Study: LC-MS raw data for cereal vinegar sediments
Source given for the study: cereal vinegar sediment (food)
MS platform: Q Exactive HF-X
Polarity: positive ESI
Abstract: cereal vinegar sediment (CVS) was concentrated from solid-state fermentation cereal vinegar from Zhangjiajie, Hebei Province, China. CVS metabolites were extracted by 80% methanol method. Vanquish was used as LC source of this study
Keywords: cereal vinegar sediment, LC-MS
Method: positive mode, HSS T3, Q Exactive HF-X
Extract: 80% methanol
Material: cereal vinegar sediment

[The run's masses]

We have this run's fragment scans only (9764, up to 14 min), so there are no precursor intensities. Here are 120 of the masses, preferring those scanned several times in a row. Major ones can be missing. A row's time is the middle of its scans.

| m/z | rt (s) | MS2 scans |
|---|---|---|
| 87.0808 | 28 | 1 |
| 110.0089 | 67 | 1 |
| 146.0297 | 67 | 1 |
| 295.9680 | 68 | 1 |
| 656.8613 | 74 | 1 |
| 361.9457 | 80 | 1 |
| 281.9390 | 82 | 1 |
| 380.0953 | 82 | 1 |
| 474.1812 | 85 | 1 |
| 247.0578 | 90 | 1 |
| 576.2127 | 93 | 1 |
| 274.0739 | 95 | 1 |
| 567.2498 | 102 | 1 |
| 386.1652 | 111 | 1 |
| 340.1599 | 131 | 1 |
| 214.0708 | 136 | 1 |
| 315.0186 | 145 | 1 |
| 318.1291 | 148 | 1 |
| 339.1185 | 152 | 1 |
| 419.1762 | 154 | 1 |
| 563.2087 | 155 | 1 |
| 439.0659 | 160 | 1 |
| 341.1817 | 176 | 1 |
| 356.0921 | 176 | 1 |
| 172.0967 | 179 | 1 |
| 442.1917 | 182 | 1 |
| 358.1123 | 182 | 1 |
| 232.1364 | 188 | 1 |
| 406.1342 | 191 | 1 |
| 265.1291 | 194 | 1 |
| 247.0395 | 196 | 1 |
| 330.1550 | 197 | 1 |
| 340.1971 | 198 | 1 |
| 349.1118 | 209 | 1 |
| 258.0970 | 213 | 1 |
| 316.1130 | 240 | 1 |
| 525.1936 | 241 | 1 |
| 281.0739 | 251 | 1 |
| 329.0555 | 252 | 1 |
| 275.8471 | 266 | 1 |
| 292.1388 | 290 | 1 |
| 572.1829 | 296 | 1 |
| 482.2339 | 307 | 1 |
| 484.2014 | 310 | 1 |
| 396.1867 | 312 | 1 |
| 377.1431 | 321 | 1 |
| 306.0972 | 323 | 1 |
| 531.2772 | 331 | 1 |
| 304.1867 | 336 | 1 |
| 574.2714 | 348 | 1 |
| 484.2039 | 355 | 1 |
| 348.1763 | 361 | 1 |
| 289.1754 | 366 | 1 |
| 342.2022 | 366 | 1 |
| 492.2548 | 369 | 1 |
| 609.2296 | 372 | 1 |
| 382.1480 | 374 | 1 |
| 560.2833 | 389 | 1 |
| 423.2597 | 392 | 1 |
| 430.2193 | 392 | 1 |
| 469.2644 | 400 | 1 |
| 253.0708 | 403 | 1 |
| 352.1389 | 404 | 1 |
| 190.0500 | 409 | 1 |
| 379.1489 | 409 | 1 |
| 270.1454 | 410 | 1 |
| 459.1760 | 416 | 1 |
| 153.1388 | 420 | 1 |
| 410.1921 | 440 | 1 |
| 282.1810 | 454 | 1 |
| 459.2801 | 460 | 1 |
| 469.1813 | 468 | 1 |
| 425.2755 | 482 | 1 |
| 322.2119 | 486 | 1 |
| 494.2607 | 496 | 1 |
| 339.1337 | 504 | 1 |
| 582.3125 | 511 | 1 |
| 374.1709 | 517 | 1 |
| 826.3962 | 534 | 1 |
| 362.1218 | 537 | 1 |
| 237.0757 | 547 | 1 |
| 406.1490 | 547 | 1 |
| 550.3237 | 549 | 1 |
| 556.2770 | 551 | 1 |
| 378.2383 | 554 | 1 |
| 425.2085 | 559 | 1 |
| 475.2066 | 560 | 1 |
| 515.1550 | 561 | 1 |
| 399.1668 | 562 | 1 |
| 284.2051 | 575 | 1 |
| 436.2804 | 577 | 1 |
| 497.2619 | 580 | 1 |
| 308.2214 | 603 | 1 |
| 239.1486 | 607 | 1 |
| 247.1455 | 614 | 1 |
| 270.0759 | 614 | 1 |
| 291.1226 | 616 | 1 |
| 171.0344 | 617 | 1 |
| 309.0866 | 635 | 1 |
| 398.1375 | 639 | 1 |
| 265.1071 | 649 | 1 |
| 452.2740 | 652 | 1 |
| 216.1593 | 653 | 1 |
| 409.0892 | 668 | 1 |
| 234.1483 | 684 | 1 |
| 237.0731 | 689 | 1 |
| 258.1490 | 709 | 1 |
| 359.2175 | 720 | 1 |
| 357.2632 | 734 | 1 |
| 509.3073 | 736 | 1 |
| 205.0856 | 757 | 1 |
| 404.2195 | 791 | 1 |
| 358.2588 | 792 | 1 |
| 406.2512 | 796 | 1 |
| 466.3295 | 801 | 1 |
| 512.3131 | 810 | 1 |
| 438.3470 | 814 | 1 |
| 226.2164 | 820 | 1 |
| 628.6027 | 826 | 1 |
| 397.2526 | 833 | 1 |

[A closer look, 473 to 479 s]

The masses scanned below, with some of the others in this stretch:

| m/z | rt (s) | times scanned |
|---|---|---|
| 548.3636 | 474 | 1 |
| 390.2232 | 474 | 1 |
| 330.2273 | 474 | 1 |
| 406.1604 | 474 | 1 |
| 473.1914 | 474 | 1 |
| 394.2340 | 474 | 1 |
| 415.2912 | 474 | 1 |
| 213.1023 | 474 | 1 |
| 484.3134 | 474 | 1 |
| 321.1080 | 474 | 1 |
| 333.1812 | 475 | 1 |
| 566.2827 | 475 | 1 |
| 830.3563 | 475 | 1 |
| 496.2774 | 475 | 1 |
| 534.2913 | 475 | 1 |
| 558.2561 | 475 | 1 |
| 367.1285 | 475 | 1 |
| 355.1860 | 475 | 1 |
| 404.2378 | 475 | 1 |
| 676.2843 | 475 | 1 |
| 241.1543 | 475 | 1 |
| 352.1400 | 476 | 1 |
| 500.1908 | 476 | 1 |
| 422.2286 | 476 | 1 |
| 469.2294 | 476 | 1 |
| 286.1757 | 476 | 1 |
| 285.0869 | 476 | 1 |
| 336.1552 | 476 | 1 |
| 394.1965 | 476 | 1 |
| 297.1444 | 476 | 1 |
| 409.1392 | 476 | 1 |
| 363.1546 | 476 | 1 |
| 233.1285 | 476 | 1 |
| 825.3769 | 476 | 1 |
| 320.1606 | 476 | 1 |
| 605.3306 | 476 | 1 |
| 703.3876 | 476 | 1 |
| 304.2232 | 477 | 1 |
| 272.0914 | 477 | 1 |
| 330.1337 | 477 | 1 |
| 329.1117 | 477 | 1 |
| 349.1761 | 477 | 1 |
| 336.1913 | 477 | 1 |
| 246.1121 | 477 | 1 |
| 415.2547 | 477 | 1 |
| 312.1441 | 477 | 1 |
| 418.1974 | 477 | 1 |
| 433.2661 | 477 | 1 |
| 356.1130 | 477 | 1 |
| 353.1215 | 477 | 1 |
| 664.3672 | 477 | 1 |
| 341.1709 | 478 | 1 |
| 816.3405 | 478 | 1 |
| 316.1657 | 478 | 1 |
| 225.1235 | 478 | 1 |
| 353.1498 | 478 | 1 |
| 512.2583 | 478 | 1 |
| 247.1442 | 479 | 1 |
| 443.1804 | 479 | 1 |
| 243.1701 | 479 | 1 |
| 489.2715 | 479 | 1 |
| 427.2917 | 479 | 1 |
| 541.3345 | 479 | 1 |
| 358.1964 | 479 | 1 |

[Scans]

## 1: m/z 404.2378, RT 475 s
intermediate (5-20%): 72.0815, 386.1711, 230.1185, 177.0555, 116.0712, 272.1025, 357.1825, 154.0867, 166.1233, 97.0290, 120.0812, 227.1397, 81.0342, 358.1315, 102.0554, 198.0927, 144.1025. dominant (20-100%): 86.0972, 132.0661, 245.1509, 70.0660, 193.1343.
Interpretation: Best ion formula, uncertain: C18H34N3O7+.
Peak assignments: m/z 70.0660 C4H8N+; m/z 72.0815 C4H10N+; m/z 81.0342 C5H5O+; m/z 86.0972 C5H12N+; m/z 97.0290 C5H5O2+; m/z 102.0554 C4H8NO2+; m/z 116.0712 C5H10NO2+; m/z 120.0812 C8H10N+; m/z 132.0661 C5H10NO3+; m/z 144.1025 C7H14NO2+; m/z 154.0867 C8H12NO2+; m/z 166.1233 C10H16NO+; m/z 177.0555 C10H9O3+; m/z 193.1343 C11H17N2O+; m/z 198.0927 C13H12NO+; m/z 227.1397 C11H19N2O3+ loss of C7H15NO4; m/z 245.1509 C11H21N2O4+ loss of C7H13NO3; m/z 272.1025 C11H16N2O6+•

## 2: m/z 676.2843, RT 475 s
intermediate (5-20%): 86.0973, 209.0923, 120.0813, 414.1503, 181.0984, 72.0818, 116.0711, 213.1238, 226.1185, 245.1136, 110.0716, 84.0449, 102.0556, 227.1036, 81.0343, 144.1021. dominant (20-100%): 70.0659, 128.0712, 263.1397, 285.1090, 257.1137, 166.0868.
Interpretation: Low-mass fragments fit 128.0712 C6H10NO2+, 120.0813 C8H10N+, 116.0711 C5H10NO2+, 110.0716 C5H8N3+, 102.0556 C4H8NO2+, 86.0973 C5H12N+, 84.0449 C4H6NO+, 81.0343 C5H5O+, 70.0659 C4H8N+.

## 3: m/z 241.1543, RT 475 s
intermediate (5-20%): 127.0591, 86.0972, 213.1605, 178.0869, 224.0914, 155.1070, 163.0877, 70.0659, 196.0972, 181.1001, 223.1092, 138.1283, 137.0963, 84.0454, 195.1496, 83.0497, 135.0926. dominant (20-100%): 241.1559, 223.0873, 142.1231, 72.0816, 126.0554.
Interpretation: Best ion formula, uncertain: C12H21N2O3+.
Peak assignments: m/z 70.0659 C4H8N+ loss of C8H13NO3; m/z 72.0816 C4H10N+ loss of C8H11NO3; m/z 83.0497 C5H7O+ loss of C7H14N2O2; m/z 84.0454 C4H6NO+ loss of C8H15NO2; m/z 86.0972 C5H12N+ loss of C7H9NO3; m/z 126.0554 C6H8NO2+ loss of C6H13NO; m/z 135.0926 C8H11N2+ loss of C4H10O3; m/z 137.0963 C9H13O+ loss of C3H8N2O2; m/z 138.1283 C9H16N+ loss of C3H5NO3; m/z 142.1231 C8H16NO+ loss of C4H5NO2; m/z 155.1070 C9H15O2+ loss of C3H6N2O; m/z 163.0877 C9H11N2O+; m/z 178.0869 C10H12NO2+; m/z 195.1496 C11H19N2O+ loss of CH2O2; m/z 196.0972 C10H14NO3+ loss of C2H7N; m/z 213.1605 C11H21N2O2+ loss of CO; m/z 241.1559 precursor

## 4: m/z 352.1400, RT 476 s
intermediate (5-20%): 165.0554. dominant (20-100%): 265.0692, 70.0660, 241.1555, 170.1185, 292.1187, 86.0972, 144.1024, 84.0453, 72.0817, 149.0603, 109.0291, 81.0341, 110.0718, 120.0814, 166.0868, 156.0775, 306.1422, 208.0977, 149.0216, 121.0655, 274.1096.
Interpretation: Low-mass fragments fit 170.1185 C9H16NO2+, 156.0775 C6H10N3O2+, 144.1024 C7H14NO2+, 121.0655 C8H9O+, 120.0814 C8H10N+, 110.0718 C5H8N3+, 109.0291 C6H5O2+, 86.0972 C5H12N+, 84.0453 C4H6NO+, 81.0341 C5H5O+, 70.0660 C4H8N+.

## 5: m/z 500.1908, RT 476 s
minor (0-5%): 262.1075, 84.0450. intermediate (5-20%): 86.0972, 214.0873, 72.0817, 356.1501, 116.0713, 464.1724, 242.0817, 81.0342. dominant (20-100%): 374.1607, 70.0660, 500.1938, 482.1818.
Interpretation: Best ion formula, uncertain: C26H30NO9+.
Peak assignments: m/z 70.0660 C4H8N+; m/z 72.0817 C4H10N+; m/z 81.0342 C5H5O+; m/z 84.0450 C4H6NO+; m/z 86.0972 C5H12N+; m/z 116.0713 C5H10NO2+; m/z 214.0873 C13H12NO2+; m/z 242.0817 C14H12NO3+; m/z 356.1501 C20H22NO5+ loss of C6H8O4; m/z 374.1607 C20H24NO6+ loss of C6H6O3; m/z 464.1724 C26H26NO7+ loss of 2 H2O; m/z 482.1818 C26H28NO8+ loss of H2O; m/z 500.1938 precursor

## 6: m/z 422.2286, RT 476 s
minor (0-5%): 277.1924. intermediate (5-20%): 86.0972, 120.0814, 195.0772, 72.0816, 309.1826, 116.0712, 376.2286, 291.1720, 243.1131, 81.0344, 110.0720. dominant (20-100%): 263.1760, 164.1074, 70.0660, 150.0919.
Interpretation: Formula candidates: C21H32N3O6+ 0.36. Low-mass fragments fit 164.1074 C10H14NO+, 150.0919 C9H12NO+, 120.0814 C8H10N+, 116.0712 C5H10NO2+, 110.0720 C5H8N3+, 86.0972 C5H12N+, 81.0344 C5H5O+, 72.0816 C4H10N+, 70.0660 C4H8N+.

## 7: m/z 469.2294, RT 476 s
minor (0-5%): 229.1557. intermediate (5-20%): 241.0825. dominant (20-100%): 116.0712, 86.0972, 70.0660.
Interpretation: Composition C21H33N4O8+; not identified further. Class: Polypeptides.
Peak assignments: m/z 70.0660 C4H8N+; m/z 86.0972 C5H12N+; m/z 116.0712 C5H10NO2+; m/z 229.1557 C11H21N2O3+; m/z 241.0825 C10H13N2O5+

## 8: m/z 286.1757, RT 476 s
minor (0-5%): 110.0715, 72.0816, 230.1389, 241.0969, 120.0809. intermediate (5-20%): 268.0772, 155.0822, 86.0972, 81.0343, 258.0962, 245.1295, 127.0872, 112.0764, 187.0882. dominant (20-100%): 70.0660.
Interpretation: Ion C13H24N3O4+, likely [M+H]+ of C13H23N3O4; structure open.
Peak assignments: m/z 70.0660 C4H8N+; m/z 72.0816 C4H10N+; m/z 81.0343 C5H5O+; m/z 86.0972 C5H12N+; m/z 110.0715 C5H8N3+ loss of C8H16O4; m/z 112.0764 C6H10NO+ loss of C7H14N2O3; m/z 120.0809 C8H10N+ loss of C5H14N2O4; m/z 127.0872 C6H11N2O+ loss of C7H13NO3; m/z 155.0822 C7H11N2O2+ loss of C6H13NO2; m/z 187.0882 C11H11N2O+; m/z 230.1389 C11H20NO4+ loss of C2H4N2
Chance of each structure for C13H23N3O4 [M+H]+: Pro-Gly-Ile, CCC(C)C(NC(=O)CNC(=O)C1CCCN1)C(=O)O: 37%; Leu-Pro-Gly, CC(C)CC(N)C(=O)N1CCCC1C(=O)NCC(=O)O: 7%; Gly-Pro-Leu, CC(C)CC(NC(=O)C1CCCN1C(=O)CN)C(=O)O: 6%; Gly-Pro-Ile, CCC(C)C(NC(=O)C1CCCN1C(=O)CN)C(=O)O: 6%; Ile-Pro-Gly, CCC(C)C(N)C(=O)N1CCCC1C(=O)NCC(=O)O: 4%; none of these: 40%

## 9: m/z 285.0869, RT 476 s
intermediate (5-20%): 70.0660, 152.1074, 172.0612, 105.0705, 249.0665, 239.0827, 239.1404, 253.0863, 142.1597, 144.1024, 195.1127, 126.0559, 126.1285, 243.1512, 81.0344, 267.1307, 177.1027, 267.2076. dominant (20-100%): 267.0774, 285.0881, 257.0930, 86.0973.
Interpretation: Best ion formula, uncertain: C15H13N2O4+.
Peak assignments: m/z 81.0344 C5H5O+; m/z 105.0705 C8H9+ loss of C7H4N2O4; m/z 126.0559 C6H8NO2+ loss of C9H5NO2; m/z 239.0827 C14H11N2O2+ loss of CH2O2; m/z 249.0665 C15H9N2O2+ loss of 2 H2O; m/z 257.0930 C14H13N2O3+ loss of CO; m/z 267.0774 C15H11N2O3+ loss of H2O; m/z 285.0881 precursor

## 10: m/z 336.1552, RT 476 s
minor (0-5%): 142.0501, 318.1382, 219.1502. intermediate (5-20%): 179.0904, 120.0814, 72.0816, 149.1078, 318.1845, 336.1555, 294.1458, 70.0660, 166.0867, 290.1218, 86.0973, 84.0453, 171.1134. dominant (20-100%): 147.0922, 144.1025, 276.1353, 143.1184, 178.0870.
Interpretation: Formula candidates: C16H22N3O5+ 0.73. The first would be C16H21N3O5 as [M+H]+. Assuming C16H22N3O5+: assigned ions: 294.1458 C14H20N3O4+, 276.1353 C14H18N3O3+, 219.1502 C13H19N2O+, 178.0870 C10H12NO2+, 171.1134 C8H15N2O2+, 166.0867 C9H12NO2+, 149.1078 C9H13N2+, 147.0922 C9H11N2+, 144.1025 C7H14NO2+, 143.1184 C7H15N2O+, 142.0501 C6H8NO3+, 120.0814 C8H10N+, 86.0973 C5H12N+, 84.0453 C4H6NO+, 72.0816 C4H10N+, 70.0660 C4H8N+. Precursor loses C2H2O to 294.1458, C2H4O2 to 276.1353.

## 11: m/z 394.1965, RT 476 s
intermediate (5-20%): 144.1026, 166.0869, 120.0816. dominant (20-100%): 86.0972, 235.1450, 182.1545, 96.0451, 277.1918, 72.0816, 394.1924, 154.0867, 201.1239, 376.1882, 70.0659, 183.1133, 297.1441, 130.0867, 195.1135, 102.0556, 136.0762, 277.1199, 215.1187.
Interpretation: Formula candidates: C19H28N3O6+ 0.85. The first would be C19H27N3O6 as [M+H]+. Assuming C19H28N3O6+: fragments: 376.1882 C19H26N3O5+, 277.1918 C16H25N2O2+, 277.1199 C14H17N2O4+, 235.1450 C13H19N2O2+, 215.1187 C13H15N2O+, 201.1239 C9H17N2O3+, 195.1135 C10H15N2O2+, 183.1133 C9H15N2O2+, 182.1545 C11H20NO+, 166.0869 C9H12NO2+, 154.0867 C8H12NO2+, 144.1026 C7H14NO2+, 136.0762 C8H10NO+, 130.0867 C6H12NO2+, 120.0816 C8H10N+, 102.0556 C4H8NO2+, 96.0451 C5H6NO+, 86.0972 C5H12N+, 72.0816 C4H10N+, 70.0659 C4H8N+. Precursor loses H2O to 376.1882.

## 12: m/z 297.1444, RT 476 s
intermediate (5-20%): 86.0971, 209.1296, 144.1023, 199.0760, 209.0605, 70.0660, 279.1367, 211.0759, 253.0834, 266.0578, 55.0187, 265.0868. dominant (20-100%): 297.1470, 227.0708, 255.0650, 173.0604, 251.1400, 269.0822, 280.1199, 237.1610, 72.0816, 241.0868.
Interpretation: Best ion formula, uncertain: C14H21N2O5+.
Peak assignments: m/z 55.0187 C3H3O+; m/z 70.0660 C4H8N+; m/z 72.0816 C4H10N+; m/z 86.0971 C5H12N+; m/z 144.1023 C7H14NO2+ loss of C7H7NO3; m/z 173.0604 C11H9O2+; m/z 199.0760 C13H11O2+; m/z 209.1296 C11H17N2O2+ loss of C3H4O3; m/z 251.1400 C13H19N2O3+ loss of CH2O2; m/z 253.0834 C11H13N2O5+ loss of C3H8; m/z 280.1199 C14H18NO5+ loss of NH3; m/z 297.1470 precursor

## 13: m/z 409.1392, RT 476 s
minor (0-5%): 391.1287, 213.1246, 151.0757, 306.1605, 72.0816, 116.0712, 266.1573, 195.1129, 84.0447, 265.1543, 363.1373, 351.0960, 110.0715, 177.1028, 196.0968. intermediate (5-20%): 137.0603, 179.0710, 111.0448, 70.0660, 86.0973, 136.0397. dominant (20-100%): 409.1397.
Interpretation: Low-mass fragments fit 116.0712 C5H10NO2+, 111.0448 C6H7O2+, 110.0715 C5H8N3+, 86.0973 C5H12N+, 84.0447 C4H6NO+, 72.0816 C4H10N+, 70.0660 C4H8N+.

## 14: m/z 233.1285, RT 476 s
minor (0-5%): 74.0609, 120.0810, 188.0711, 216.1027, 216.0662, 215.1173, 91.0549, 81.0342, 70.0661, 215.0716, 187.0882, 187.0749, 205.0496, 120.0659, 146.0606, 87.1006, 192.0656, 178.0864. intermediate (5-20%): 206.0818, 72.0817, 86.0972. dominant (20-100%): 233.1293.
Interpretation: Best ion formula, uncertain: C13H17N2O2+.
Peak assignments: m/z 70.0661 C4H8N+ loss of C9H9NO2; m/z 72.0817 C4H10N+ loss of C9H7NO2; m/z 74.0609 C3H8NO+ loss of C10H9NO; m/z 81.0342 C5H5O+ loss of C8H12N2O; m/z 86.0972 C5H12N+ loss of C8H5NO2; m/z 91.0549 C7H7+ loss of C6H10N2O2; m/z 120.0810 C8H10N+ loss of C5H7NO2; m/z 146.0606 C9H8NO+ loss of C4H9NO; m/z 178.0864 C10H12NO2+ loss of C3H5N; m/z 187.0882 C11H11N2O+ loss of C2H6O; m/z 188.0711 C11H10NO2+ loss of C2H7N; m/z 216.1027 C13H14NO2+ loss of NH3; m/z 233.1293 precursor

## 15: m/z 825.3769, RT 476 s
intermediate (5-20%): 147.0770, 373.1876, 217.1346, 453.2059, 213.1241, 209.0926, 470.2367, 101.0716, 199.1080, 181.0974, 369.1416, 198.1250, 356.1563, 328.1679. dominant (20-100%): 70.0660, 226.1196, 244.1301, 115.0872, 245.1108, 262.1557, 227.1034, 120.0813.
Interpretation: Low-mass fragments fit 147.0770 C5H11N2O3+, 120.0813 C8H10N+, 115.0872 C5H11N2O+, 101.0716 C4H9N2O+, 70.0660 C4H8N+.

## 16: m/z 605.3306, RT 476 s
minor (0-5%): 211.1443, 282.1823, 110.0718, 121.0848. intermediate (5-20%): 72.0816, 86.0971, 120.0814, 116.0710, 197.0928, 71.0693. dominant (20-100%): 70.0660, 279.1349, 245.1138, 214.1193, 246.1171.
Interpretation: Ion C29H45N6O8+, likely [M+H]+ of C29H44N6O8; structure open. Class: Polypeptides.
Peak assignments: m/z 70.0660 C4H8N+; m/z 72.0816 C4H10N+; m/z 86.0971 C5H12N+; m/z 110.0718 C5H8N3+; m/z 116.0710 C5H10NO2+; m/z 120.0814 C8H10N+; m/z 197.0928 C9H13N2O3+; m/z 211.1443 C11H19N2O2+; m/z 214.1193 C9H16N3O3+; m/z 245.1138 C10H17N2O5+; m/z 279.1349 C14H19N2O4+; m/z 282.1823 C14H24N3O3+

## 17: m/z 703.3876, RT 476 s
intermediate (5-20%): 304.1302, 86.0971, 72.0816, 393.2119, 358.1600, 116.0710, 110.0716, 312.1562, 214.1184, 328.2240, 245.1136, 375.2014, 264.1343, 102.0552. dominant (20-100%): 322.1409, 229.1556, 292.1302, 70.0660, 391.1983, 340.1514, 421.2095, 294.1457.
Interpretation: Low-mass fragments fit 116.0710 C5H10NO2+, 110.0716 C5H8N3+, 102.0552 C4H8NO2+, 86.0971 C5H12N+, 72.0816 C4H10N+, 70.0660 C4H8N+.

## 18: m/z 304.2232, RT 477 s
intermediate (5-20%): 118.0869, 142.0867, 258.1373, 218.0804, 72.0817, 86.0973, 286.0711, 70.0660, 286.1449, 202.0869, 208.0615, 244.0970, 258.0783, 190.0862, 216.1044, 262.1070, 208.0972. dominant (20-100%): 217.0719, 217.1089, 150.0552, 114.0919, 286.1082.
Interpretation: Low-mass fragments fit 142.0867 C7H12NO2+, 118.0869 C5H12NO2+, 114.0919 C6H12NO+, 86.0973 C5H12N+, 70.0660 C4H8N+.

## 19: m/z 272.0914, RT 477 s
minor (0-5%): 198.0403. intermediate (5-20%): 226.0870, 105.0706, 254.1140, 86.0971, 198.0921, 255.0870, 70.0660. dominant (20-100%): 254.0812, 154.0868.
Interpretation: Ion C15H14NO4+, likely [M+H]+ of C15H13NO4; structure open.

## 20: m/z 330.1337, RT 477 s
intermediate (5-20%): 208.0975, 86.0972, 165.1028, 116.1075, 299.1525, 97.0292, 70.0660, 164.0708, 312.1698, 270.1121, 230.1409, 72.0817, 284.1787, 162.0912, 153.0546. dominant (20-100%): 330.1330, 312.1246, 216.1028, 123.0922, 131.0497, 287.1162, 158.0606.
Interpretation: Ion C18H20NO5+, likely [M+H]+ of C18H19NO5; structure open.
Peak assignments: m/z 70.0660 C4H8N+; m/z 72.0817 C4H10N+; m/z 86.0972 C5H12N+; m/z 97.0292 C5H5O2+; m/z 116.1075 C6H14NO+; m/z 131.0497 C9H7O+ loss of C9H13NO4; m/z 153.0546 C8H9O3+ loss of C10H11NO2; m/z 158.0606 C10H8NO+ loss of C8H12O4; m/z 162.0912 C10H12NO+ loss of C8H8O4; m/z 164.0708 C9H10NO2+ loss of C9H10O3; m/z 208.0975 C11H14NO3+ loss of C7H6O2; m/z 216.1028 C13H14NO2+ loss of C5H6O3; m/z 287.1162 C16H17NO4+•; m/z 312.1246 C18H18NO4+ loss of H2O; m/z 330.1330 precursor
Chance of each structure for C18H19NO5 [M+H]+: O=C(O)C(Cc1ccccc1)NC(Cc1ccc(O)cc1)C(=O)O: 16%; none of these: 84%

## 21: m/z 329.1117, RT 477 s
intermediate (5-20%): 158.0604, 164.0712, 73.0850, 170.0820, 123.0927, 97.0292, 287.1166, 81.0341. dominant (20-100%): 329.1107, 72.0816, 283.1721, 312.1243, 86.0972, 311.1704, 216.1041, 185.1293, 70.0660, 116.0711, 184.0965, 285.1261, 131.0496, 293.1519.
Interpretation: Low-mass fragments fit 170.0820 C8H12NO3+, 123.0927 C7H11N2+, 116.0711 C5H10NO2+, 97.0292 C5H5O2+, 86.0972 C5H12N+, 81.0341 C5H5O+, 72.0816 C4H10N+, 70.0660 C4H8N+.

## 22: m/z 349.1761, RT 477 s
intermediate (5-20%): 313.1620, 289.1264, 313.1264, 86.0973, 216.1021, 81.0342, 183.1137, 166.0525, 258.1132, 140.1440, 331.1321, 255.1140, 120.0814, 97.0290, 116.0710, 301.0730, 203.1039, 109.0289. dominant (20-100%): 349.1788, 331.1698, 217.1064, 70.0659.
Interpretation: Best ion formula, uncertain: C18H25N2O5+. This ion alone may not settle the call.
Peak assignments: m/z 70.0659 C4H8N+; m/z 81.0342 C5H5O+; m/z 86.0973 C5H12N+; m/z 97.0290 C5H5O2+; m/z 109.0289 C6H5O2+; m/z 116.0710 C5H10NO2+; m/z 120.0814 C8H10N+; m/z 140.1440 C9H18N+; m/z 166.0525 C11H6N2+•; m/z 183.1137 C9H15N2O2+ loss of C9H10O3; m/z 203.1039 C8H15N2O4+ loss of C10H10O; m/z 216.1021 C13H14NO2+ loss of C5H11NO3; m/z 255.1140 C15H15N2O2+; m/z 258.1132 C15H16NO3+ loss of C3H9NO2; m/z 349.1788 precursor

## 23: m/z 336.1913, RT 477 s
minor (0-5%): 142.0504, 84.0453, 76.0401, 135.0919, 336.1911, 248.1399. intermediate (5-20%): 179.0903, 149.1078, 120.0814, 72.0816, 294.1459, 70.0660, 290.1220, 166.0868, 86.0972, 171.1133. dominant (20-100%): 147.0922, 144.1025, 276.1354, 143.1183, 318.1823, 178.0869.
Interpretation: Ion C17H26N3O4+, likely [M+H]+ of C17H25N3O4; structure open.
Peak assignments: m/z 70.0660 C4H8N+; m/z 72.0816 C4H10N+; m/z 76.0401 C2H6NO2+; m/z 84.0453 C4H6NO+; m/z 86.0972 C5H12N+; m/z 120.0814 C8H10N+; m/z 135.0919 C8H11N2+; m/z 142.0504 C6H8NO3+ loss of C11H18N2O; m/z 143.1183 C7H15N2O+ loss of C10H11NO3; m/z 144.1025 C7H14NO2+ loss of C10H12N2O2; m/z 147.0922 C9H11N2+ loss of C8H15NO4; m/z 149.1078 C9H13N2+ loss of C8H13NO4; m/z 166.0868 C9H12NO2+ loss of C8H14N2O2; m/z 171.1133 C8H15N2O2+ loss of C9H11NO2; m/z 178.0869 C10H12NO2+ loss of C7H14N2O2; m/z 248.1399 C13H18N3O2+ loss of C4H8O2; m/z 276.1354 C14H18N3O3+ loss of C3H8O; m/z 294.1459 C14H20N3O4+ loss of C3H6; m/z 318.1823 C17H24N3O3+ loss of H2O; m/z 336.1911 precursor

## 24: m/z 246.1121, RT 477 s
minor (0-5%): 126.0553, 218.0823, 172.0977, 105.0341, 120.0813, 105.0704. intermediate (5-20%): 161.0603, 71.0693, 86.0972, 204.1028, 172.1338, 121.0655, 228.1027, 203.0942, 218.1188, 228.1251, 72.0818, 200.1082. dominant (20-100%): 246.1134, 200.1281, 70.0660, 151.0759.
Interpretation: Composition C14H16NO3+; not identified further.
Peak assignments: m/z 70.0660 C4H8N+ loss of C10H8O3; m/z 72.0818 C4H10N+ loss of C10H6O3; m/z 105.0341 C7H5O+ loss of C7H11NO2; m/z 105.0704 C8H9+ loss of C6H7NO3; m/z 120.0813 C8H10N+ loss of C6H6O3; m/z 121.0655 C8H9O+ loss of C6H7NO2; m/z 126.0553 C6H8NO2+ loss of C8H8O; m/z 151.0759 C9H11O2+ loss of C5H5NO; m/z 161.0603 C10H9O2+ loss of C4H7NO; m/z 200.1082 C13H14NO+ loss of CH2O2; m/z 203.0942 C12H13NO2+•; m/z 204.1028 C12H14NO2+ loss of C2H2O; m/z 218.0823 C12H12NO3+ loss of C2H4; m/z 218.1188 C13H16NO2+ loss of CO; m/z 228.1027 C14H14NO2+ loss of H2O; m/z 246.1134 precursor

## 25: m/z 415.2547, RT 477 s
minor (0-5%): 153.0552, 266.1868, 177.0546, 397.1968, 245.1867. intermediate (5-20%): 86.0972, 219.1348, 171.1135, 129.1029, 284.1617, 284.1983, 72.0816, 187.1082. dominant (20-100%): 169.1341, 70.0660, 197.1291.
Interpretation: Ion C19H35N4O6+, likely [M+H]+ of C19H34N4O6; structure open.
Peak assignments: m/z 70.0660 C4H8N+; m/z 72.0816 C4H10N+; m/z 86.0972 C5H12N+; m/z 129.1029 C6H13N2O+; m/z 153.0552 C8H9O3+; m/z 169.1341 C9H17N2O+; m/z 171.1135 C8H15N2O2+; m/z 177.0546 C10H9O3+; m/z 187.1082 C8H15N2O3+; m/z 197.1291 C10H17N2O2+; m/z 219.1348 C9H19N2O4+ loss of C10H16N2O2; m/z 245.1867 C12H25N2O3+ loss of C7H10N2O3; m/z 266.1868 C14H24N3O2+ loss of C5H11NO4; m/z 284.1617 C13H22N3O4+ loss of C6H13NO2; m/z 284.1983 C14H26N3O3+ loss of C5H9NO3

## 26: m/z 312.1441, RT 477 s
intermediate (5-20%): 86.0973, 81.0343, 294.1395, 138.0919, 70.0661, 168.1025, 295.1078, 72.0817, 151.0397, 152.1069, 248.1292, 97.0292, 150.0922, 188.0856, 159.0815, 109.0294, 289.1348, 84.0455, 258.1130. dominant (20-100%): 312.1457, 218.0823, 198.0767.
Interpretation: Ion C15H22NO6+, likely [M+H]+ of C15H21NO6; structure open.
Peak assignments: m/z 70.0661 C4H8N+; m/z 72.0817 C4H10N+; m/z 81.0343 C5H5O+; m/z 84.0455 C4H6NO+; m/z 86.0973 C5H12N+; m/z 97.0292 C5H5O2+; m/z 109.0294 C6H5O2+; m/z 138.0919 C8H12NO+ loss of C7H10O5; m/z 150.0922 C9H12NO+ loss of C6H10O5; m/z 151.0397 C8H7O3+ loss of C7H15NO3; m/z 152.1069 C9H14NO+ loss of C6H8O5; m/z 159.0815 C11H11O+ loss of C4H11NO5; m/z 168.1025 C9H14NO2+ loss of C6H8O4; m/z 198.0767 C9H12NO4+ loss of C6H10O2; m/z 218.0823 C12H12NO3+; m/z 248.1292 C14H18NO3+ loss of CH2O2 + H2O; m/z 258.1130 C15H16NO3+ loss of 3 H2O; m/z 312.1457 precursor

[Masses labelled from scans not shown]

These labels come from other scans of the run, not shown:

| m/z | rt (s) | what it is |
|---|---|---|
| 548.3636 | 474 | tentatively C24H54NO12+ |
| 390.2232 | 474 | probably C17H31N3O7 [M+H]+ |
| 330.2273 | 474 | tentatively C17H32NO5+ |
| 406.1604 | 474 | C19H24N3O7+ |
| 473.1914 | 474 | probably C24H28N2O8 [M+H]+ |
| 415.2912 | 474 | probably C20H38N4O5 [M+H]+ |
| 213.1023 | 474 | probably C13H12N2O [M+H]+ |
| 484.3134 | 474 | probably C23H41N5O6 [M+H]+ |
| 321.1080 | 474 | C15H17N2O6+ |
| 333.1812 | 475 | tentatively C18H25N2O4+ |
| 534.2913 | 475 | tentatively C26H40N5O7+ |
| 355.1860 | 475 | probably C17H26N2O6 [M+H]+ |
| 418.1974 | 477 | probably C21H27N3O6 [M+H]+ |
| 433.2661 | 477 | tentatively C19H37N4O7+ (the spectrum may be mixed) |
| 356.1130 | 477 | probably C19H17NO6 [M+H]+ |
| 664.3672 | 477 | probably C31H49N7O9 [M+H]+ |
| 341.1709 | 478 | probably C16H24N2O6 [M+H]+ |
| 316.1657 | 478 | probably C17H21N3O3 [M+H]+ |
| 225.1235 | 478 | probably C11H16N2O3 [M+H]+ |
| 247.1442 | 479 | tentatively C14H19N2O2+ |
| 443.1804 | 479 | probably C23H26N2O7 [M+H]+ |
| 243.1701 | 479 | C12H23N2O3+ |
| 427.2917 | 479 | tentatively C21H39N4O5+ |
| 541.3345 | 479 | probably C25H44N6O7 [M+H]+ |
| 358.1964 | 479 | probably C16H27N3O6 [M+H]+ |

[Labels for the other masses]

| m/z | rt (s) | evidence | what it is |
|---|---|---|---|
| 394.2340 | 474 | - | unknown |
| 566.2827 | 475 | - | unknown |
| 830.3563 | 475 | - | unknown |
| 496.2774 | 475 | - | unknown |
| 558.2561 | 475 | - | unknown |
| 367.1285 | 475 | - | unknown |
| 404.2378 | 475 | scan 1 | tentatively C18H34N3O7+ |
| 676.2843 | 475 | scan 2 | unknown |
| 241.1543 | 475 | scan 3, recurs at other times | tentatively C12H21N2O3+ (perhaps background, or a peak's tail) |
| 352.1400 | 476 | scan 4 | unknown |
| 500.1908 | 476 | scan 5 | tentatively C26H30NO9+ |
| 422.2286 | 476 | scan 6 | unknown |
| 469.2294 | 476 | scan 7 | C21H33N4O8+ |
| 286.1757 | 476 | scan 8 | probably C13H23N3O4 [M+H]+ |
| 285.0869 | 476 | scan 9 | tentatively C15H13N2O4+ |
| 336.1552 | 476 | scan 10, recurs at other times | unknown (perhaps background, or a peak's tail) |
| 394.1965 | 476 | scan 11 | unknown |
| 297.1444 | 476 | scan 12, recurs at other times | tentatively C14H21N2O5+ (perhaps background, or a peak's tail) |
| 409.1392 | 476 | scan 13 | unknown |
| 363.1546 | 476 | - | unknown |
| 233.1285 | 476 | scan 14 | tentatively C13H17N2O2+ |
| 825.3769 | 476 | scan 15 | unknown |
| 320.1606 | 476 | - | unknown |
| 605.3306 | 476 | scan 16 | probably C29H44N6O8 [M+H]+ |
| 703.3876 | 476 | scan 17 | unknown |
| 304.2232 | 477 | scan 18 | unknown |
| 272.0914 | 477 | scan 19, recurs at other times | probably C15H13NO4 [M+H]+ (perhaps background, or a peak's tail) |
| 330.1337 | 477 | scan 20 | probably C18H19NO5 [M+H]+ |
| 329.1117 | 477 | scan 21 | unknown |
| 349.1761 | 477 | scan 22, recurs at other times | tentatively C18H25N2O5+ (perhaps background, or a peak's tail) |
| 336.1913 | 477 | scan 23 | probably C17H25N3O4 [M+H]+ |
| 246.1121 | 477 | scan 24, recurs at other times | C14H16NO3+ (perhaps background, or a peak's tail) |
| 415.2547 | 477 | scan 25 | probably C19H34N4O6 [M+H]+ |
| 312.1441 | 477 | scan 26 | probably C15H21NO6 [M+H]+ |
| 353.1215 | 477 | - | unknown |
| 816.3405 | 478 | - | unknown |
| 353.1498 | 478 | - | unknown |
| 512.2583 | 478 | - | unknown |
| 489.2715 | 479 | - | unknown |